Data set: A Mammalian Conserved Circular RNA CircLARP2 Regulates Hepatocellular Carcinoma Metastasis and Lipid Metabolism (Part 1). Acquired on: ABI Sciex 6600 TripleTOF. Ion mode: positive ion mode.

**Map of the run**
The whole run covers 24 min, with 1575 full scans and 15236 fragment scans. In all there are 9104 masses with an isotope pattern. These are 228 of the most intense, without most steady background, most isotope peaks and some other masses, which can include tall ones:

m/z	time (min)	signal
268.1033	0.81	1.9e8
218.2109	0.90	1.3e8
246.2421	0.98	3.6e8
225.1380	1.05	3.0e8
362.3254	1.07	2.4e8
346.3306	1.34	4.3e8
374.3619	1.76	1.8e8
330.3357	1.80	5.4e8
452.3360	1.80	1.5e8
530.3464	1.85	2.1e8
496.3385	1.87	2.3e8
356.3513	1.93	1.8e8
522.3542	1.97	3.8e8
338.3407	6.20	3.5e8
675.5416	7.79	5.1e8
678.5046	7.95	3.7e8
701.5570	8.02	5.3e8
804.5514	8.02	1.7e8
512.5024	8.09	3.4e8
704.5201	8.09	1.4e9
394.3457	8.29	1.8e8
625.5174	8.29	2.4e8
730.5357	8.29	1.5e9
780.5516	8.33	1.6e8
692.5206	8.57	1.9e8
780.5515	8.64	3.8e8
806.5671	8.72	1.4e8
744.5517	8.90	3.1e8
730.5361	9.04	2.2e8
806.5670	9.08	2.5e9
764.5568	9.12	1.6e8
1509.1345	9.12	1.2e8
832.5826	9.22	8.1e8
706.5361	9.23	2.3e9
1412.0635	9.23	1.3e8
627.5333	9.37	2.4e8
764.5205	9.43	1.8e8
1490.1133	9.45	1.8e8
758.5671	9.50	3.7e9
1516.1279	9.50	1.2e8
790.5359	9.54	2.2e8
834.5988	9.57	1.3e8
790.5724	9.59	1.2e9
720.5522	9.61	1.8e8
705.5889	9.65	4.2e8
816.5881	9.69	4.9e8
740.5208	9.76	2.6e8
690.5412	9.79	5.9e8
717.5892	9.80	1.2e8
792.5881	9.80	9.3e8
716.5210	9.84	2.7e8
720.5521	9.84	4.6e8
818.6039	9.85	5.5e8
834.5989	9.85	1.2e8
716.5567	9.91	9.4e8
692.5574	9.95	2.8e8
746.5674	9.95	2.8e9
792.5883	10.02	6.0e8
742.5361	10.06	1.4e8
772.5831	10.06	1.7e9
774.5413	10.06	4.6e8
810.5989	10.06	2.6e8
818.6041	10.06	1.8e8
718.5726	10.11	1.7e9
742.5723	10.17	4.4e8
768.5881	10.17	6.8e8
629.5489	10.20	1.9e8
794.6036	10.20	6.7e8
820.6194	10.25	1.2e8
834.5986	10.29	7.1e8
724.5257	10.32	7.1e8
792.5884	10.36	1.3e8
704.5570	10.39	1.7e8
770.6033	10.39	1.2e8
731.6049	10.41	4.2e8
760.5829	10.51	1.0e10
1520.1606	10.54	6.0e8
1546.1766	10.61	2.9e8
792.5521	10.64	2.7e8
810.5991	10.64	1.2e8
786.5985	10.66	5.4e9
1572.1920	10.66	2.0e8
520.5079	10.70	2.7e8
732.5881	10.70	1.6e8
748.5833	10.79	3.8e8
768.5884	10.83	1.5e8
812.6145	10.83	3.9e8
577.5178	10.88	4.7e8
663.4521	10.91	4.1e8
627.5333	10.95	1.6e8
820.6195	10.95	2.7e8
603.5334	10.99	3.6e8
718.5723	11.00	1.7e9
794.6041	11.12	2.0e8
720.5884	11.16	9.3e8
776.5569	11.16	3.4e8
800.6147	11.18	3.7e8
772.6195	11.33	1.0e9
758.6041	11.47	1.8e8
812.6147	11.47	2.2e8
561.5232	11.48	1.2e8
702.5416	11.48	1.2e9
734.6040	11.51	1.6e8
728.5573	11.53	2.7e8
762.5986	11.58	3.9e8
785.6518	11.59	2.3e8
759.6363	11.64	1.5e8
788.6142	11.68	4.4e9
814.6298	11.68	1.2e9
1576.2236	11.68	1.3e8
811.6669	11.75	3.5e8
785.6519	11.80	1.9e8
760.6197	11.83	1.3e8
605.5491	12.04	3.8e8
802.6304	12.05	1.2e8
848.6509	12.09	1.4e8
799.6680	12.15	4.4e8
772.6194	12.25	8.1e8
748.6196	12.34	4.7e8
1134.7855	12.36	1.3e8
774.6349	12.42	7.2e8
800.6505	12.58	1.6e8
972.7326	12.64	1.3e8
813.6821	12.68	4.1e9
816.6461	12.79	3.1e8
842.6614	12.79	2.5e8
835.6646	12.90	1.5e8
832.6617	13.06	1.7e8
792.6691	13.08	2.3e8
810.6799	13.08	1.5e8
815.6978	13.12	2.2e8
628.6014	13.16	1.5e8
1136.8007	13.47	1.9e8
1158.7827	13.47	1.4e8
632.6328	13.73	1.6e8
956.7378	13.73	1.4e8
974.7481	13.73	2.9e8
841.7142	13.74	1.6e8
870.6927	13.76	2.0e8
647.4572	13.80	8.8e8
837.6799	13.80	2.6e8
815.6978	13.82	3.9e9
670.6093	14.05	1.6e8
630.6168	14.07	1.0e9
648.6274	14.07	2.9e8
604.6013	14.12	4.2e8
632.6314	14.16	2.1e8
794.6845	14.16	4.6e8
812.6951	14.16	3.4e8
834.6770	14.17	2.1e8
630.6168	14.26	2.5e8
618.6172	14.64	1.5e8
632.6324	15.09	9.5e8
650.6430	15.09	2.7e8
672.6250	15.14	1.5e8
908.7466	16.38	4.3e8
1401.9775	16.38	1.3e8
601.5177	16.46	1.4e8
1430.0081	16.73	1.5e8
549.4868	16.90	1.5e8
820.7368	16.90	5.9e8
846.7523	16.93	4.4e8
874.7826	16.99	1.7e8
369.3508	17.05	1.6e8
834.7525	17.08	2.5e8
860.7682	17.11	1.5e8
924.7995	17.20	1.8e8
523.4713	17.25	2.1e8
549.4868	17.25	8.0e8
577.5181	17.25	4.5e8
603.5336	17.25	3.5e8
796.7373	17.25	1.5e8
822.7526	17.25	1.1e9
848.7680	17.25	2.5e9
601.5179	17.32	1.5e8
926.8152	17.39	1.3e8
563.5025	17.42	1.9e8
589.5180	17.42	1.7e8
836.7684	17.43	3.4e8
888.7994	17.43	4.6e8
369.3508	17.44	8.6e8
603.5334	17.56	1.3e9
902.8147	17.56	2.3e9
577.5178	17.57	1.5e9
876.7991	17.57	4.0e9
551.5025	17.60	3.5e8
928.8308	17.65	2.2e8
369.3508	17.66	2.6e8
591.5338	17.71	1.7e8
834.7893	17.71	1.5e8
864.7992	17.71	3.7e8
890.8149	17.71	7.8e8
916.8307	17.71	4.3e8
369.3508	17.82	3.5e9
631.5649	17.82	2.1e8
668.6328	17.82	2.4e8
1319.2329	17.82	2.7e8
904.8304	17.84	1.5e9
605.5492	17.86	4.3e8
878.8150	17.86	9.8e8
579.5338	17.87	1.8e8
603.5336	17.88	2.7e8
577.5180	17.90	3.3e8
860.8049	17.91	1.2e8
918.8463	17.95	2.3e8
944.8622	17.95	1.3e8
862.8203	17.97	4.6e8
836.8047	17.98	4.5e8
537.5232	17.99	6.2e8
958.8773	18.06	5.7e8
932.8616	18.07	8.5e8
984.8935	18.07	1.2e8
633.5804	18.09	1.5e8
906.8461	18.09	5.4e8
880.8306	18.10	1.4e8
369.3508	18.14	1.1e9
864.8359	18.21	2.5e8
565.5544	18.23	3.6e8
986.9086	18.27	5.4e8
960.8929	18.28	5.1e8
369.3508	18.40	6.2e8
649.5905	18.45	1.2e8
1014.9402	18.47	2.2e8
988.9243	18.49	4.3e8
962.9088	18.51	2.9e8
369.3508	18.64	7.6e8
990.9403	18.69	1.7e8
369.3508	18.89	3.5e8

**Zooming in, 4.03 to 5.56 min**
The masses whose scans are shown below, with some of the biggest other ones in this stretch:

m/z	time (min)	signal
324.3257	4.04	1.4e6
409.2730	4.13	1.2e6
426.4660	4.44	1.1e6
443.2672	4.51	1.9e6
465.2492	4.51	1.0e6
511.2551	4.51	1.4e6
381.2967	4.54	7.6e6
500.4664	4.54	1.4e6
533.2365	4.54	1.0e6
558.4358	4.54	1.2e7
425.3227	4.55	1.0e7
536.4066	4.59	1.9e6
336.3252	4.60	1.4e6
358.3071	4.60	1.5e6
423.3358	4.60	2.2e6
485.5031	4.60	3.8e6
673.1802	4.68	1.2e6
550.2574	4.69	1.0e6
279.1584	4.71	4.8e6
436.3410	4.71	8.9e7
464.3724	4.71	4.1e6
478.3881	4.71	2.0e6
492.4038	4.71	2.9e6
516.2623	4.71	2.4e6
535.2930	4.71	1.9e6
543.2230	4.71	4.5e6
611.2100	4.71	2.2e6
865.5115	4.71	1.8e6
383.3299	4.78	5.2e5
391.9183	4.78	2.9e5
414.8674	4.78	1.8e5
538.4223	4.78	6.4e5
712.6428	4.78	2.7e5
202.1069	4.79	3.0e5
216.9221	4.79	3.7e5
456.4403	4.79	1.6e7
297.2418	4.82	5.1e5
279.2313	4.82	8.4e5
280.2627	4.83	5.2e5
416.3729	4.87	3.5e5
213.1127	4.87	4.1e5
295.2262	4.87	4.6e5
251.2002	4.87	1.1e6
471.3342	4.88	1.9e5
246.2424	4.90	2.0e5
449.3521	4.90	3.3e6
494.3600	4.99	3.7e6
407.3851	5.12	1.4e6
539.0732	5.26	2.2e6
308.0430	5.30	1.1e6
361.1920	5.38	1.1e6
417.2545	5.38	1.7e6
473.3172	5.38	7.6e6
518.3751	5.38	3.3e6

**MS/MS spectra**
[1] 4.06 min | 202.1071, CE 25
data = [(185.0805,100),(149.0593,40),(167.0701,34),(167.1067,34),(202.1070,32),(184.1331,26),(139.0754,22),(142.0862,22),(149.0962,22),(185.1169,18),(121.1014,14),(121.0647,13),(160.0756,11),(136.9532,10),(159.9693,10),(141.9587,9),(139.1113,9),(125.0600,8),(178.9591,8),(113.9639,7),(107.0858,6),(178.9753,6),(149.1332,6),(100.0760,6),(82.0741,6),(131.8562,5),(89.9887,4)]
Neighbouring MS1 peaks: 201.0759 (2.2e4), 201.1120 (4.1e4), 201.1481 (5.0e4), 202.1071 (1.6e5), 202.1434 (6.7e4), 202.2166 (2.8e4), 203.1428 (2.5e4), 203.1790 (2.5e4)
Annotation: Composition C9H16NO4+; not identified further. Estimated probability 0.99.
Assigned peaks: 202.1070 C9H16NO4+ (precursor) | 185.0805 C9H13O4+ (loss of NH3) | 167.0701 C9H11O3+ (loss of H2O + NH3) | 149.0593 C9H9O2+ (loss of 2 H2O + NH3) | 139.0754 C8H11O2+ (loss of CH5NO2) | 125.0600 C7H9O2+ (loss of C2H7NO2) | 121.0647 C8H9O+ | 107.0858 C8H11+ (loss of CH5NO4)

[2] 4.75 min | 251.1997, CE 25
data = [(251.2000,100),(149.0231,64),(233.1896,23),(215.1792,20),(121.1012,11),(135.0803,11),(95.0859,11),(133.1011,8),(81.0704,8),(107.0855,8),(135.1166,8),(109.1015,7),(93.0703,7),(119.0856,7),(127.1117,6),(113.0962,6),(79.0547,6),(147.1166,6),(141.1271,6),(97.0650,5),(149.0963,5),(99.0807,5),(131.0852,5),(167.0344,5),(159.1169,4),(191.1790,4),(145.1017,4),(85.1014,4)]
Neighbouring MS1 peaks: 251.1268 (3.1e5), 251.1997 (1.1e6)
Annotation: Composition C16H27O2+; not identified further. Estimated probability 1.00.
Assigned peaks: 251.2000 C16H27O2+ (precursor) | 233.1896 C16H25O+ (loss of H2O) | 215.1792 C16H23+ (loss of 2 H2O) | 191.1790 C14H23+ (loss of C2H4O2) | 149.0963 C10H13O+ (loss of C6H14O) | 147.1166 C11H15+ (loss of C5H12O2) | 141.1271 C9H17O+ (loss of C7H10O) | 135.1166 C10H15+ (loss of C6H12O2) | 135.0803 C9H11O+ (loss of C7H16O) | 133.1011 C10H13+ (loss of C6H14O2) | 131.0852 C10H11+ | 127.1117 C8H15O+ (loss of C8H12O) | 121.1012 C9H13+ (loss of C7H14O2) | 119.0856 C9H11+ (loss of C7H16O2) | 113.0962 C7H13O+ (loss of C9H14O) | 109.1015 C8H13+ (loss of C8H14O2) | 107.0855 C8H11+ (loss of C8H16O2) | 99.0807 C6H11O+ (loss of C10H16O) | 97.0650 C6H9O+ (loss of C10H18O) | 95.0859 C7H11+ (loss of C9H16O2) | 93.0703 C7H9+ (loss of C9H18O2) | 85.1014 C6H13+ (loss of C10H14O2) | 81.0704 C6H9+ (loss of C10H18O2) | 79.0547 C6H7+ (loss of C10H20O2)

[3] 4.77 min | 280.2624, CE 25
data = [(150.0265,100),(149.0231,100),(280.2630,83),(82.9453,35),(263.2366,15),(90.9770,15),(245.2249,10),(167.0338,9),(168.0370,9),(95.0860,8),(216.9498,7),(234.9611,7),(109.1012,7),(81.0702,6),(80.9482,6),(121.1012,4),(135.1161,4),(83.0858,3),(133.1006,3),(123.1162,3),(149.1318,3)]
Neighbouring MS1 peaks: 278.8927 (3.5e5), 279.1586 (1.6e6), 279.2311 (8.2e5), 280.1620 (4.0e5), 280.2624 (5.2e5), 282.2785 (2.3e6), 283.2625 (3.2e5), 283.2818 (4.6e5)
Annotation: Best ion formula, uncertain: C18H34NO+. This spectrum alone may not be enough to confirm it. Much of the strong signal is not assigned to this ion.

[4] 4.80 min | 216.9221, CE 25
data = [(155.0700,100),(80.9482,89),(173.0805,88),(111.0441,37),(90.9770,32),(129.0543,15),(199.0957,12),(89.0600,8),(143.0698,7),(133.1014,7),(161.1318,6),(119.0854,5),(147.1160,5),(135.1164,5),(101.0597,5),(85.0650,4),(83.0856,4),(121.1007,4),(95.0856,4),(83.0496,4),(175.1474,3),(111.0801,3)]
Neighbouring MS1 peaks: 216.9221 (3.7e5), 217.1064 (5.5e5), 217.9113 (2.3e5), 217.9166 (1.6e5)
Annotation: Reads as salt cluster ion (C2H2O4ClNa4+). Estimated probability 0.97. The spectrum may be mixed.

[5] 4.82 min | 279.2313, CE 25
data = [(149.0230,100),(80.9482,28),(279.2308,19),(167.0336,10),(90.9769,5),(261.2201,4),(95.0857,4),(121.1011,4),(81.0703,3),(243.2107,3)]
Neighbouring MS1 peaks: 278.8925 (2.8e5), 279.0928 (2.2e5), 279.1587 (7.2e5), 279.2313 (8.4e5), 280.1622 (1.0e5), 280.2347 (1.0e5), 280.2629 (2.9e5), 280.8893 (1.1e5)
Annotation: Composition C18H31O2+; not identified further. A better scan would help confirm this. Much of the strong signal is not assigned to this ion. The spectrum may be mixed.

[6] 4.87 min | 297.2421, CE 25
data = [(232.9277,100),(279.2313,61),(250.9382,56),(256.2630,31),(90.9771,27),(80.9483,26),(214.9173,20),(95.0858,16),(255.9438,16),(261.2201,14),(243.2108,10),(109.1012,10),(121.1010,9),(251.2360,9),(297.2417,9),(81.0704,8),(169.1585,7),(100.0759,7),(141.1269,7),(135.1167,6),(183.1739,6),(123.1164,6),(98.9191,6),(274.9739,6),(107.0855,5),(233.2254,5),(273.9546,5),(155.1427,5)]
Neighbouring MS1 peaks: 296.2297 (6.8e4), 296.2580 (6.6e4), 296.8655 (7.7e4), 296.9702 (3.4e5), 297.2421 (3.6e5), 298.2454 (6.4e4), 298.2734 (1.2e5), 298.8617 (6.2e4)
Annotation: Composition C18H33O3+; not identified further. Much of the strong signal is not assigned to this ion. The spectrum may be mixed.

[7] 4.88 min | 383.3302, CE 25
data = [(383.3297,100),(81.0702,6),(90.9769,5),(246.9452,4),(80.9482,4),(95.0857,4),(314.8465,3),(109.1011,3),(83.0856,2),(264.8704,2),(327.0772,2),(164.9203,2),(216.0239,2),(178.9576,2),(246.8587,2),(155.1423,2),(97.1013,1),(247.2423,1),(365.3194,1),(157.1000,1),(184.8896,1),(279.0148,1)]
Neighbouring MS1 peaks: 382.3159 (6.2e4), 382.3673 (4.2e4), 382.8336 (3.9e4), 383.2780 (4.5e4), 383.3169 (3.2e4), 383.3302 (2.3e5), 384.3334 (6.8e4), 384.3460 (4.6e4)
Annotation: Best ion formula, uncertain: C27H43O+. This spectrum alone may not be enough to confirm it.

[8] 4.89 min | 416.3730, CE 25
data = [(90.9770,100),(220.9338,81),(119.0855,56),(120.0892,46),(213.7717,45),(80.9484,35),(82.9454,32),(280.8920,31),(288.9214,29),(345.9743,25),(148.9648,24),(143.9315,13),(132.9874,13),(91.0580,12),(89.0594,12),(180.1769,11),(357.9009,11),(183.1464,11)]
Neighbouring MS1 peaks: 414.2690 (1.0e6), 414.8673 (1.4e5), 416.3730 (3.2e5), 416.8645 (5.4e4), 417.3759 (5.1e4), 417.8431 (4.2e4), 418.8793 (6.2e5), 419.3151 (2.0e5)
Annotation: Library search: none. Formula: undetermined. Small ions: 119.0855 C9H11+, 89.0594 C4H9O2+.

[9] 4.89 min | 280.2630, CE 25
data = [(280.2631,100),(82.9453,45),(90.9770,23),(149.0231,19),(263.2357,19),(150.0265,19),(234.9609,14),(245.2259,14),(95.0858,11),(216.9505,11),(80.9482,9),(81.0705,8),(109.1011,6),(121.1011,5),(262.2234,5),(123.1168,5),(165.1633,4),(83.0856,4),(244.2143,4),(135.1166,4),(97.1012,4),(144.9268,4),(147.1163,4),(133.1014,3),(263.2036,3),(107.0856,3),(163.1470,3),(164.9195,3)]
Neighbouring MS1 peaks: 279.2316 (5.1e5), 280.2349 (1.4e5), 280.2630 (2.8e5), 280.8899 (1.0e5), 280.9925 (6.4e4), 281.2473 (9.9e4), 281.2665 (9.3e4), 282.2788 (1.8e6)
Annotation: Best ion formula, uncertain: C18H34NO+. This ion alone may not settle the call.

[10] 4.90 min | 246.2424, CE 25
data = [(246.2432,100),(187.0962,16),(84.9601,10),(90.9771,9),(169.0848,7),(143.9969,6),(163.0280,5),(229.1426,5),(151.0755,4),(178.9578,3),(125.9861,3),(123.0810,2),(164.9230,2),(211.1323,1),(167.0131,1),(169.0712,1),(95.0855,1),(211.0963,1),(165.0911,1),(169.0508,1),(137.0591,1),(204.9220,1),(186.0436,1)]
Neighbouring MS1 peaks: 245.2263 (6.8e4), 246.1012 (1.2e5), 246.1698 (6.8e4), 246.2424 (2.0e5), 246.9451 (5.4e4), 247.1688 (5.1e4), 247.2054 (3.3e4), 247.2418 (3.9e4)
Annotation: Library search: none. Formula: undetermined. The spectrum may be mixed.

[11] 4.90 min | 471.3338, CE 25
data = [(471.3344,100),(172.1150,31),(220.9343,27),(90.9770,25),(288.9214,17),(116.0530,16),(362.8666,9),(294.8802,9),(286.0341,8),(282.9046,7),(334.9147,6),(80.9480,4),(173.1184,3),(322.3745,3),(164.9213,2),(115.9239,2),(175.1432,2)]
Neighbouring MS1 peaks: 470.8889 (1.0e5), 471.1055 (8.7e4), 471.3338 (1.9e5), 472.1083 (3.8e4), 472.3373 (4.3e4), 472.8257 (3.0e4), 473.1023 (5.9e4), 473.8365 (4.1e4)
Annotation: Composition C30H44N2NaO+; not identified further. This ion alone may not settle the call. The spectrum may be mixed.

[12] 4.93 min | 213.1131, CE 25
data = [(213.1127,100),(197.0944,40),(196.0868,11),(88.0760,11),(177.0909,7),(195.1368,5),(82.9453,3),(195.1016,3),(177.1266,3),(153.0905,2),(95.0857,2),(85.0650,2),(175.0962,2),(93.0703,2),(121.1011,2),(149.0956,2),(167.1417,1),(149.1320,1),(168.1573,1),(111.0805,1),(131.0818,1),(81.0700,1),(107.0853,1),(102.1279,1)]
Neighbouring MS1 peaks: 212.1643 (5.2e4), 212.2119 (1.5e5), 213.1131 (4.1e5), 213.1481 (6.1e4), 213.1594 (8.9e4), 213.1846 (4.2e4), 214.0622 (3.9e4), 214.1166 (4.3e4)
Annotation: Likely formula C12H12N4 ([M+H]+, ion C12H13N4+). Estimated probability 0.85.
Assigned peaks: 213.1127 C12H13N4+ (precursor) | 197.0944 C12H11N3+• | 196.0868 C12H10N3+ (loss of NH3) | 93.0703 C7H9+ (loss of C5H4N4)
Ranked candidates for C12H12N4 [M+H]+: carbazole-3,6,9-triamine, Nc1ccc2c(c1)c1cc(N)ccc1n2N (0.13) | carbazole-2,7,9-triamine, Nc1ccc2c3ccc(N)cc3n(N)c2c1 (0.10) | 5,10-dihydrophenazine-2,8-diamine, Nc1ccc2c(c1)Nc1cc(N)ccc1N2 (0.05) | biphenylene-2,3,6,7-tetramine, Nc1cc2c(cc1N)-c1cc(N)c(N)cc1-2 (0.05) | other (0.67)

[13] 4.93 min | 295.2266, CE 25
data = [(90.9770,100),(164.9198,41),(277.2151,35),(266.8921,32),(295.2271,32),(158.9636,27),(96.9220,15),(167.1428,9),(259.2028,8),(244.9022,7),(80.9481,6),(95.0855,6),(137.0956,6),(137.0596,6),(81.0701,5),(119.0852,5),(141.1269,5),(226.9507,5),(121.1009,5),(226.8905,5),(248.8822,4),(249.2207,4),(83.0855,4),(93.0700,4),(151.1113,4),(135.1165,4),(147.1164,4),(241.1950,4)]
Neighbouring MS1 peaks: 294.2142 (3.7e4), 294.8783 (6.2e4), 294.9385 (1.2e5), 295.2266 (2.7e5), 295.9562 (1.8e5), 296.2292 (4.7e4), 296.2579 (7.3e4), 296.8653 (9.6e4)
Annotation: Composition C18H31O3+; not identified further. A better scan would help confirm this. Much of the strong signal is not assigned to this ion. The spectrum may be mixed.

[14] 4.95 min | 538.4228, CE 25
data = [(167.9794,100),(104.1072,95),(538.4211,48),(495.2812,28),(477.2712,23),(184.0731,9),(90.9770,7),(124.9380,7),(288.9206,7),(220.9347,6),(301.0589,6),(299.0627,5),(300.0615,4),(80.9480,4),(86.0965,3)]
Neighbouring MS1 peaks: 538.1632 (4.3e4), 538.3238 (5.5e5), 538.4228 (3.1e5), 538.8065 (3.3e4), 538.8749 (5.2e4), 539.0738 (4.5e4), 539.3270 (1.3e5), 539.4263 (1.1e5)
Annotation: Likely formula C28H60NO6P ([M+H]+, ion C28H61NO6P+). The spectrum may be mixed.

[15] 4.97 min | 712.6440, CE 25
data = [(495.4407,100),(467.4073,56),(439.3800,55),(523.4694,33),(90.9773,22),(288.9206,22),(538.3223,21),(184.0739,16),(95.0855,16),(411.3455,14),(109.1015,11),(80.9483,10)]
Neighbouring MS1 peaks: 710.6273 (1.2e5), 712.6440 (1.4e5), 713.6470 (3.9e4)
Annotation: Level 3: TG 40:0 | C43H82O6 | [M+NH4]+.
Assigned peaks: 495.4407 C31H59O4+ | 439.3800 C27H51O4+ | 109.1015 C8H13+ | 95.0855 C7H11+

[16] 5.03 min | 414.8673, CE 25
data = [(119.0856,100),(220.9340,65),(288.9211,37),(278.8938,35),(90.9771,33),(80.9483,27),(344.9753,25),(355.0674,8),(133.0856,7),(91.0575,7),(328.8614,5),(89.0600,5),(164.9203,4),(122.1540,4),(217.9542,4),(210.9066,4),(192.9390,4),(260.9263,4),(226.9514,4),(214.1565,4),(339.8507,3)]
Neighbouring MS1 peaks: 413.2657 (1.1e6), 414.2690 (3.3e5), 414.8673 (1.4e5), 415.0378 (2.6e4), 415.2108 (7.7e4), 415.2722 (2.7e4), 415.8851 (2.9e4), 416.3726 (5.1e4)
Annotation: Likely inorganic or metal-containing ion. Estimated probability 0.80.

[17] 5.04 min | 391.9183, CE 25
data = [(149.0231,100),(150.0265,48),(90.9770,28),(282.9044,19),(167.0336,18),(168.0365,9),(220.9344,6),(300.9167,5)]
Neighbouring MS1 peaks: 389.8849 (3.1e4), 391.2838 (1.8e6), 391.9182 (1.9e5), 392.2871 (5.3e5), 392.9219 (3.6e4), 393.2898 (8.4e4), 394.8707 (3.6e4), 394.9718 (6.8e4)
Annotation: Likely inorganic or metal-containing ion. Estimated probability 0.80. The spectrum may be mixed.

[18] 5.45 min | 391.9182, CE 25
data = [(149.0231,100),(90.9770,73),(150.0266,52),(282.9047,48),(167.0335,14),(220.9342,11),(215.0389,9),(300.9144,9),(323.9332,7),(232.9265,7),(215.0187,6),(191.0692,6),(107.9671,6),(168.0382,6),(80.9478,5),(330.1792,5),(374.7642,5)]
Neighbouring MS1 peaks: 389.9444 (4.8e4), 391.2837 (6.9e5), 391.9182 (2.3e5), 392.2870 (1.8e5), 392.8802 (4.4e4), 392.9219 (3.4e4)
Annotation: Likely inorganic or metal-containing ion. Estimated probability 0.80.

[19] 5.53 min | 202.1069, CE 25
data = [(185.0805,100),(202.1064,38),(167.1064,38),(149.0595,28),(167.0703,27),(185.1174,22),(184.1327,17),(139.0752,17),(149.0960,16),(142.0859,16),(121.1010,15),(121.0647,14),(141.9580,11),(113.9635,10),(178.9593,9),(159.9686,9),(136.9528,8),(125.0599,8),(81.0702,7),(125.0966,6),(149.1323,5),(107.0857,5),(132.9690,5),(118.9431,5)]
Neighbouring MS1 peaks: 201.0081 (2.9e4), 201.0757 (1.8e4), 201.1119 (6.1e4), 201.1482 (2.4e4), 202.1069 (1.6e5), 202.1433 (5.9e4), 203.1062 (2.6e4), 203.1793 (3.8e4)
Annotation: Composition C9H16NO4+; not identified further. Estimated probability 0.99.
Assigned peaks: 202.1064 C9H16NO4+ (precursor) | 185.0805 C9H13O4+ (loss of NH3) | 167.0703 C9H11O3+ (loss of H2O + NH3) | 149.0595 C9H9O2+ (loss of 2 H2O + NH3) | 139.0752 C8H11O2+ (loss of CH5NO2) | 125.0966 C8H13O+ (loss of CH3NO3) | 125.0599 C7H9O2+ (loss of C2H7NO2) | 121.0647 C8H9O+ | 107.0857 C8H11+ (loss of CH5NO4) | 81.0702 C6H9+ (loss of C3H7NO4)

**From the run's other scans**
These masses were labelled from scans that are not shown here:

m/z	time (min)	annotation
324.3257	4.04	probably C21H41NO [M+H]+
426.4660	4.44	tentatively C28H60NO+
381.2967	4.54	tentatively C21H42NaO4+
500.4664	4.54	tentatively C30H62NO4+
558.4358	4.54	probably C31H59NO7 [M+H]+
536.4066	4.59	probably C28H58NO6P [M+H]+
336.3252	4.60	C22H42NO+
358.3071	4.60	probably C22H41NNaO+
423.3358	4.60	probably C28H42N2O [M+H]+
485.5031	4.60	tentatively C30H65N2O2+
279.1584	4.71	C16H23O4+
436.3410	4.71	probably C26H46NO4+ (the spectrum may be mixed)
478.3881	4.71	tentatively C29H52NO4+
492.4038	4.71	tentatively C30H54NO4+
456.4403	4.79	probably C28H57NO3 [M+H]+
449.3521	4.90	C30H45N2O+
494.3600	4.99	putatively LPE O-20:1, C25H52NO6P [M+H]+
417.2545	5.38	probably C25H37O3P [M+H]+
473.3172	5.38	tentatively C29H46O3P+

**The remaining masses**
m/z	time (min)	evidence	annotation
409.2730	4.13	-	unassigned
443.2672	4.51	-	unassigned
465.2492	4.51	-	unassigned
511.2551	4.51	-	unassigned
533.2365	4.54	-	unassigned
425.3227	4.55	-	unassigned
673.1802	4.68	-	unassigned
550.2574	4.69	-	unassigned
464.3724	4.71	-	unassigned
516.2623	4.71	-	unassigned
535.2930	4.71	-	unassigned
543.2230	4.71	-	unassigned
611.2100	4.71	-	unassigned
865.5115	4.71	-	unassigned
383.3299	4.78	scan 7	tentatively C27H43O+
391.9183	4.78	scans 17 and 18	probably an inorganic or metal-containing ion
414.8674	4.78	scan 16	probably an inorganic or metal-containing ion
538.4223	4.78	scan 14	probably C28H60NO6P [M+H]+ (the spectrum may be mixed)
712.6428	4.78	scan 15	TG 40:0, C43H82O6 [M+NH4]+
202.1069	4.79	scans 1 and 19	C9H16NO4+
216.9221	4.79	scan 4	probably a salt cluster ion
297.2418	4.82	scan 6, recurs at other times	probably C18H33O3+ (the spectrum may be mixed) (perhaps background, or a peak's tail)
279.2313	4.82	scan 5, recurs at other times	probably C18H31O2+ (the spectrum may be mixed) (perhaps background, or a peak's tail)
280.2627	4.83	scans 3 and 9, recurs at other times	tentatively C18H34NO+ (the spectrum may be mixed) (perhaps background, or a peak's tail)
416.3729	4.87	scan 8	unassigned
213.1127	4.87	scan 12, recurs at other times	probably C12H12N4 [M+H]+ (perhaps background, or a peak's tail)
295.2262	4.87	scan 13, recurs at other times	probably C18H31O3+ (the spectrum may be mixed) (perhaps background, or a peak's tail)
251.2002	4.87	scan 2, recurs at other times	C16H27O2+ (perhaps background, or a peak's tail)
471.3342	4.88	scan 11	probably C30H44N2NaO+ (the spectrum may be mixed)
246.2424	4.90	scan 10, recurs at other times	unassigned (perhaps background, or a peak's tail)
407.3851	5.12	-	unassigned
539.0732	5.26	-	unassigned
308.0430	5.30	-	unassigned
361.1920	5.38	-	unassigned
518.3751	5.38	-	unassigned